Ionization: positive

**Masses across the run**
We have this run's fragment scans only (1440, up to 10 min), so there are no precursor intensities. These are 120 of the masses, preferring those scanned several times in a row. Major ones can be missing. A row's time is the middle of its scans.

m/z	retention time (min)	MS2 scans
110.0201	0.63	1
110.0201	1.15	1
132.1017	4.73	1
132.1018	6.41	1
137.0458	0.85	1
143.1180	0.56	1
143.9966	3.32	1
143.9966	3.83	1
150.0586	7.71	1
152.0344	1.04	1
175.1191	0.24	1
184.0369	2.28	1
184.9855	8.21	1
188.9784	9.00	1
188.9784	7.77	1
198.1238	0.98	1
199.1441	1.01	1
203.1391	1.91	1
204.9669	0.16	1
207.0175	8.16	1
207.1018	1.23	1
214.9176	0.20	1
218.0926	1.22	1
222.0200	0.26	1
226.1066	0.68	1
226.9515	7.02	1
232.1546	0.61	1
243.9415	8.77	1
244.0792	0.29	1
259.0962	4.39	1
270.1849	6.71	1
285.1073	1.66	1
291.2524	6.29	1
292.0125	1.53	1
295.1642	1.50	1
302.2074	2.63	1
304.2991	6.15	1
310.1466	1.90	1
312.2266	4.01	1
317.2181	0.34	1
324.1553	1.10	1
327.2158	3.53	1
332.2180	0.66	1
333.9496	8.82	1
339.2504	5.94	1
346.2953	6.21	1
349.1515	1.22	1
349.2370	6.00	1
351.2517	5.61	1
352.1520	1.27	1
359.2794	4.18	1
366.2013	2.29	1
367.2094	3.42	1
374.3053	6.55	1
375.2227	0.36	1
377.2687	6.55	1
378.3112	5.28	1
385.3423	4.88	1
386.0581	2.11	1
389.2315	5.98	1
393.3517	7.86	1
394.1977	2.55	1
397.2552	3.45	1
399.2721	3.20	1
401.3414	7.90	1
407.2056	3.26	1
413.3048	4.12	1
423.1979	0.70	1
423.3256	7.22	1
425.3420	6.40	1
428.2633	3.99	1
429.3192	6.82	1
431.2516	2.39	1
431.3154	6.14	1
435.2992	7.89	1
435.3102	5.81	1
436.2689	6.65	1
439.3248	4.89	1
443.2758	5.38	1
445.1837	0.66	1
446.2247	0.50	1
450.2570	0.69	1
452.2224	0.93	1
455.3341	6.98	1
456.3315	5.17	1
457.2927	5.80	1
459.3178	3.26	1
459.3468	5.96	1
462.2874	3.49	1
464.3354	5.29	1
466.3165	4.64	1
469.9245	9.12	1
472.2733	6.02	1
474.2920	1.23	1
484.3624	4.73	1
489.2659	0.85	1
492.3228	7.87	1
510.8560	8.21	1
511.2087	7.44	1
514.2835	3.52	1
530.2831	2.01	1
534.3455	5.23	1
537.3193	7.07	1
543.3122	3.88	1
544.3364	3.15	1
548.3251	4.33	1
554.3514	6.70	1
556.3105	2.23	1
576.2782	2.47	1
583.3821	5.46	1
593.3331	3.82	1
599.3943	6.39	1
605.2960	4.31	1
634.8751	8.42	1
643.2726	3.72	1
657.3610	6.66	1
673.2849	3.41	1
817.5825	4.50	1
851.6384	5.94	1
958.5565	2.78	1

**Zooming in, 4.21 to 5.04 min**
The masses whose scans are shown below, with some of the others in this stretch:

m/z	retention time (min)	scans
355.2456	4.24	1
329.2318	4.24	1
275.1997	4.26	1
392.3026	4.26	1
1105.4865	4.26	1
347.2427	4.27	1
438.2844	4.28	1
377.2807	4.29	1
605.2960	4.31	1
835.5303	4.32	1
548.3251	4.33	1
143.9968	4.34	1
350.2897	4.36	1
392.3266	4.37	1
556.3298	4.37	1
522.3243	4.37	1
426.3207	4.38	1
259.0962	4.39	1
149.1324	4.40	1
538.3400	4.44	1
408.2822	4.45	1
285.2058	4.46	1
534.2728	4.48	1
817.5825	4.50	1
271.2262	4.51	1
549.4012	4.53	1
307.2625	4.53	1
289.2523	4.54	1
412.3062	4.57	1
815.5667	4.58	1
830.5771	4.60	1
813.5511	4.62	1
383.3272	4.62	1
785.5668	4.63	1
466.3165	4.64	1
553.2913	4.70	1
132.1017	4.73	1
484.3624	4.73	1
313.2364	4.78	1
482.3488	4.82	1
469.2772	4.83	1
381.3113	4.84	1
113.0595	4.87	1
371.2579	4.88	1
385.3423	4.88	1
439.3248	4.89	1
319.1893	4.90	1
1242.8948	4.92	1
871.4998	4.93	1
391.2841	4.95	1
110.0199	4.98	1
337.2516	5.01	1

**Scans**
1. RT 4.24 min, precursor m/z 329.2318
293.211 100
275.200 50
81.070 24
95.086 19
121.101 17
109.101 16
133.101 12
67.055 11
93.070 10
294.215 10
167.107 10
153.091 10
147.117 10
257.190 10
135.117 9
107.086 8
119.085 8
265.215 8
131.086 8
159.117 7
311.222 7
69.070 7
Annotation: Fragment formulas: 293.211 C18H29O3+, 275.200 C18H27O2+, 81.070 C6H9+. The ion is C18H33O5+. Confidence 1.00. Likely class: Fatty Acyls.

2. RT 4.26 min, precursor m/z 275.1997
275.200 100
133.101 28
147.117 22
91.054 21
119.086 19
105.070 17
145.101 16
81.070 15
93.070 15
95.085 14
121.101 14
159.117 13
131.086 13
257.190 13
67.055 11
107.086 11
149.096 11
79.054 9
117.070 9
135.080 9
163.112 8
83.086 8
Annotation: The ion is C18H27O2+. Confidence 1.00. Likely class: Fatty Acyls.

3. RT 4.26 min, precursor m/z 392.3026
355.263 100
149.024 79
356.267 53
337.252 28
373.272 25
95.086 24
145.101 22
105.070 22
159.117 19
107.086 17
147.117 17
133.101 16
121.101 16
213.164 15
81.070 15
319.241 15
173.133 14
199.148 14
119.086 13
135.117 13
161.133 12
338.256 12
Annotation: By mass alone: 159.117 C12H15+, 145.101 C11H13+, 107.086 C8H11+, 105.070 C8H9+, 95.086 C7H11+.

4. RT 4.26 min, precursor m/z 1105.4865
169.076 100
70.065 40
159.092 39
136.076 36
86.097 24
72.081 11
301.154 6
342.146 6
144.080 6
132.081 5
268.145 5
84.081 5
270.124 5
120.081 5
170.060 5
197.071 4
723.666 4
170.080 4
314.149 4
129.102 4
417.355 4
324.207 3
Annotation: By mass alone: 159.092 C10H11N2+, 136.076 C8H10NO+, 86.097 C5H12N+, 72.081 C4H10N+, 70.065 C4H8N+. Commonly read as 159.092 (tryptophan immonium), 136.076 (tyrosine immonium), 86.097 (leucine or isoleucine immonium), though other structures fit.

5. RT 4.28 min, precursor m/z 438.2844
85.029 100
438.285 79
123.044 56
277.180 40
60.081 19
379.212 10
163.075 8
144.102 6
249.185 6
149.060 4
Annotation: Assigned product ions: 123.044 C7H7O2+, 85.029 C4H5O2+. Fragments are those of a acylcarnitine. Mass fits CAR 17:4;O2, C24H39NO6, as [M+H]+.

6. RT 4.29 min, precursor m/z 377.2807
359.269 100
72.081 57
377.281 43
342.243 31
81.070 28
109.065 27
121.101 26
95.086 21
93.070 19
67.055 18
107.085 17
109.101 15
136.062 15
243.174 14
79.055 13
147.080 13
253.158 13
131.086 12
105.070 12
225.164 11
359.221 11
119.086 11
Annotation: Likely formula C22H36N2O3 ([M+H]+, ion C22H37N2O3+). Confidence 0.92.

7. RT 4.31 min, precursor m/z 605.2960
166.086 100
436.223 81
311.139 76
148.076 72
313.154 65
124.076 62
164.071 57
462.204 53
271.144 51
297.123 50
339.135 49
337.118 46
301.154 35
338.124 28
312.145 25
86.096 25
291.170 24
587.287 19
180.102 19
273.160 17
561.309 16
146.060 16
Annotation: Fragments: 436.223 C25H30N3O4+, 311.139 C18H19N2O3+, 166.086 C9H12NO2+. Likely formula C33H40N4O7 ([M+H]+, ion C33H41N4O7+). Confidence 0.97. Likely class: Tetrapyrroles and derivatives.

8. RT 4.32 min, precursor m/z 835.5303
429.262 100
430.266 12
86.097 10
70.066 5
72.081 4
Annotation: By mass alone: 86.097 C5H12N+, 70.066 C4H8N+.

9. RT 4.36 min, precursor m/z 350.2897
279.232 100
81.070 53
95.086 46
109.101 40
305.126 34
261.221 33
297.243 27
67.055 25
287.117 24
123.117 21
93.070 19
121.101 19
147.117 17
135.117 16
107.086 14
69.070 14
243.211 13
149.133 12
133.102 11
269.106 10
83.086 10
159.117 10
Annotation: Likely formula C18H36O5 ([M+NH4]+, ion C18H40NO5+). Confidence 0.94. Likely class: Fatty Acyls.
Possible structures for C18H36O5 [M+NH4]+ (probability):
0.19 Isophloionolic acid, O=C(O)CCCCCCCC(O)C(O)CCCCCCCCO
0.81 something else

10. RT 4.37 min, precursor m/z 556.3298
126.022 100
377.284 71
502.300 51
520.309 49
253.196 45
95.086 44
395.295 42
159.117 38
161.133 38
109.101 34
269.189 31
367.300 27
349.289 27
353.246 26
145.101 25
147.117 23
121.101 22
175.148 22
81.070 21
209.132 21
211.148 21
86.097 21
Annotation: Mass differences fit 2 H2O to 520.309, 3 H2O to 502.300. Fragments: 520.309 C29H46NO5S+, 502.300 C29H44NO4S+, 377.284 C27H37O+, 126.022 C2H8NO3S+. Likely formula C29H49NO7S ([M+H]+, ion C29H50NO7S+). Confidence 0.84.

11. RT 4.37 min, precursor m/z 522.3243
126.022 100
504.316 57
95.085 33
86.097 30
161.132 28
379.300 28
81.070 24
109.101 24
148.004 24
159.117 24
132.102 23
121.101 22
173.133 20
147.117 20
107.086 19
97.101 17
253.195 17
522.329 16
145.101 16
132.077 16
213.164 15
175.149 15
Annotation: The ion is C29H48NO5S+. Confidence 0.97. Likely class: Steroids and steroid derivatives.

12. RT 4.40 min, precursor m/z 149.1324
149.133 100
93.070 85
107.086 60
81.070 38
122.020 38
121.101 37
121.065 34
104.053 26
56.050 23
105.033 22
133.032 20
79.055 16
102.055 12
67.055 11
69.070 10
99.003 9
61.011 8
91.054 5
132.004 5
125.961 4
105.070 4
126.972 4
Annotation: Peaks explained: 107.086 C8H11+, 93.070 C7H9+. The ion is C11H17+. Confidence 1.00.

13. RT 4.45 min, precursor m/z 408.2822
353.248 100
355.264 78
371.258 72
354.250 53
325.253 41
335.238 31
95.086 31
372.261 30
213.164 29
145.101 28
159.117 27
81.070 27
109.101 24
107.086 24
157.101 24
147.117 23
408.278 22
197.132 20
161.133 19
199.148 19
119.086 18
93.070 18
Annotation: Mass differences fit 3 H2O to 354.250. Ion formula probably C24H39O5+. What was isolated is the M+1 isotope of that ion. Confidence 0.72.

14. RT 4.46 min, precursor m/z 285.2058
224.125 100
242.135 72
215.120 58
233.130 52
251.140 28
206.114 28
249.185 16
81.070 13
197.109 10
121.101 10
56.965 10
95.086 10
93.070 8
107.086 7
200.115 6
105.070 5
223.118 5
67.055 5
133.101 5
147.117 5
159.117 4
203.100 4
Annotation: Mass differences fit 2 H2O to 249.185. Peaks explained: 249.185 C16H25O2+, 121.101 C9H13+, 81.070 C6H9+. Ion formula probably C16H29O4+. Much of the strong signal is not assigned to this ion.

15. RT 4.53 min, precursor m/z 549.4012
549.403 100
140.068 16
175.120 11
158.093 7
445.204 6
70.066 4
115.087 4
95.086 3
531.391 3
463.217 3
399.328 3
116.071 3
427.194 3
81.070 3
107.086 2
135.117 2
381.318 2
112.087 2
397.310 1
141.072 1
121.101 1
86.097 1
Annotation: Mass differences fit H2O to 531.391. Assigned product ions: 175.120 C6H15N4O2+, 158.093 C6H12N3O2+, 115.087 C5H11N2O+, 70.066 C4H8N+. Likely Arg-UDCA, CC(CCC(=O)NC(CCCNC(=N)N)C(=O)O)C1CCC2C3C(O)CC4CC(O)CCC4(C)C3CCC12C or a close isomer (C30H52N4O5, [M+H]+). Confidence 0.83. Likely class: Steroids and steroid derivatives.

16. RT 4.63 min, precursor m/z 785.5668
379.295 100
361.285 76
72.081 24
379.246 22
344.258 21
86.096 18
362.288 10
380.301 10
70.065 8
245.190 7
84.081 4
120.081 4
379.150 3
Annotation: By mass alone: 86.096 C5H12N+, 72.081 C4H10N+, 70.065 C4H8N+. Commonly read as 86.096 (leucine or isoleucine immonium), though other structures fit.

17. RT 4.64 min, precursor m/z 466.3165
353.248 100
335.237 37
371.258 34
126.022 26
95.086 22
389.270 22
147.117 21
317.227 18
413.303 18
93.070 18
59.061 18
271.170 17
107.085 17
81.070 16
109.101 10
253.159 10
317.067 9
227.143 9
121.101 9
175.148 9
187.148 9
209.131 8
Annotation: Ion formula probably C26H44NO6+. Confidence 0.72.

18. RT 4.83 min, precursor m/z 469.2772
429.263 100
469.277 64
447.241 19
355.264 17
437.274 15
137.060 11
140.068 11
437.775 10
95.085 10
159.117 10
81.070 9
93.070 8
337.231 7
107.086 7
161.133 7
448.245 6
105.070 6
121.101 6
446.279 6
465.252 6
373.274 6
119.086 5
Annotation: By mass alone: 159.117 C12H15+, 107.086 C8H11+, 95.085 C7H11+, 93.070 C7H9+, 81.070 C6H9+.

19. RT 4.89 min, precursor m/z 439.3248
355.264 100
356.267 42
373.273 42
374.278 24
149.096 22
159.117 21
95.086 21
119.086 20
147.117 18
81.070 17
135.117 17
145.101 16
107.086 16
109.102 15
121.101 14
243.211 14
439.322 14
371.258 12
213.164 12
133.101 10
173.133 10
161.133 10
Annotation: By mass alone: 159.117 C12H15+, 149.096 C10H13O+, 147.117 C11H15+, 119.086 C9H11+, 95.086 C7H11+.

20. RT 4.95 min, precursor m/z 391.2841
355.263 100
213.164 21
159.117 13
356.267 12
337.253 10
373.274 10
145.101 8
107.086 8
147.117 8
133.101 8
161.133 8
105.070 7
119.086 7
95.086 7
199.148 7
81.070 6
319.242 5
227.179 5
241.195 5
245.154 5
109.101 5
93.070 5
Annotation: Level 2: cholic acid | C24H40O5 | [M+H-H2O]+ | CC(CCC(=O)O)C1CCC2C3C(O)CC4CC(O)CCC4(C)C3CC(O)C12C The isomer Cygnocholic acid (CC(CCC(=O)O)C1CC(O)C2C3C(O)CC4CC(O)CCC4(C)C3CCC12C) fits about as well. (Lipids and lipid-like molecules / Steroids and steroid derivatives)

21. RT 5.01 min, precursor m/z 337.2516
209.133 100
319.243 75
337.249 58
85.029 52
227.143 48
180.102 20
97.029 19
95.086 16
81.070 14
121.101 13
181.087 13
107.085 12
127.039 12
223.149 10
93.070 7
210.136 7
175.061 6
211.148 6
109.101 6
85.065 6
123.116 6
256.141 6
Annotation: By mass alone: 121.101 C9H13+, 97.029 C5H5O2+, 95.086 C7H11+, 85.029 C4H5O2+, 81.070 C6H9+.

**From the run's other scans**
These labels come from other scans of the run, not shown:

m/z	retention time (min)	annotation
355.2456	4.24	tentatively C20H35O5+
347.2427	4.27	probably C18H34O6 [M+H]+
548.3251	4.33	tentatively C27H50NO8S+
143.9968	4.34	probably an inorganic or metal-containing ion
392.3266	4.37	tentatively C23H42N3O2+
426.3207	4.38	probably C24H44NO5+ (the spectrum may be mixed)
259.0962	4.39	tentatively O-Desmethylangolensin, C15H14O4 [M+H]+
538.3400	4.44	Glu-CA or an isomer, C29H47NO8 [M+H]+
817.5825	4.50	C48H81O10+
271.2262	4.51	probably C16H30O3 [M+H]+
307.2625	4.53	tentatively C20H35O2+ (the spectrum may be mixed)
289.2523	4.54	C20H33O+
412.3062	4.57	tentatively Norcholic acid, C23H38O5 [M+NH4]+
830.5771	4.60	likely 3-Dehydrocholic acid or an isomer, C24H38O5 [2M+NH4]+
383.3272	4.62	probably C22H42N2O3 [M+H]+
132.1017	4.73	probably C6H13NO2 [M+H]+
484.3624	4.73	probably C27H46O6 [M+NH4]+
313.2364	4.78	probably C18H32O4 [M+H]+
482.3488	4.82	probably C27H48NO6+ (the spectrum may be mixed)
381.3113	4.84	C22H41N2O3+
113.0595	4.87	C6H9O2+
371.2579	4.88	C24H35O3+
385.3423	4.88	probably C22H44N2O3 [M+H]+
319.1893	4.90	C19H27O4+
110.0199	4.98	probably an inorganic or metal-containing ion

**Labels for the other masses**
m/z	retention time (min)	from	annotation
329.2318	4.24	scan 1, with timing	probably [M+H-H2O]+ of the molecule that gives 347.2427 (C18H34O6)
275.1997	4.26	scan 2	C18H27O2+
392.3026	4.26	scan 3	not assigned
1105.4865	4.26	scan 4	not assigned
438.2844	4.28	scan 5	CAR 17:4;O2, C24H39NO6 [M+H]+
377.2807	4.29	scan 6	probably C22H36N2O3 [M+H]+
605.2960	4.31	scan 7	probably C33H40N4O7 [M+H]+
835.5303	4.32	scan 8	not assigned
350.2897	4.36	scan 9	probably C18H36O5 [M+NH4]+
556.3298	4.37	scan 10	probably C29H49NO7S [M+H]+
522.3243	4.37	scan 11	C29H48NO5S+
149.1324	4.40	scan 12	C11H17+
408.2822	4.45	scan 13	perhaps an isotope peak of C24H39O5+
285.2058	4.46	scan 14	tentatively C16H29O4+ (the spectrum may be mixed)
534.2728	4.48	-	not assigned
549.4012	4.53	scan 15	likely Arg-UDCA or an isomer, C30H52N4O5 [M+H]+
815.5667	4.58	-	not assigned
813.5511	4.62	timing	probably [2M+H]+ of the molecule that gives 830.5771 (likely 3-Dehydrocholic acid or an isomer)
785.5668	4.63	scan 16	not assigned
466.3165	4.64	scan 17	tentatively C26H44NO6+
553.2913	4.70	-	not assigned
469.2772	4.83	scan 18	not assigned
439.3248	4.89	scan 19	not assigned
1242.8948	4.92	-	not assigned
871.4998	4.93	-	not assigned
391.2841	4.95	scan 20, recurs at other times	putatively cholic acid or an isomer, C24H40O5 [M+H-H2O]+ (perhaps background, or a peak's tail)
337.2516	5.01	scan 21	not assigned

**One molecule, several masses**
- At 4.27 min, 2 masses probably come from one molecule, C18H34O6: 347.2427 [M+H]+ and 329.2318 [M+H-H2O]+.
- At 4.60 min, 2 masses probably come from one molecule, likely 3-Dehydrocholic acid or an isomer (C24H38O5): 830.5771 [2M+NH4]+ and 813.5511 [2M+H]+.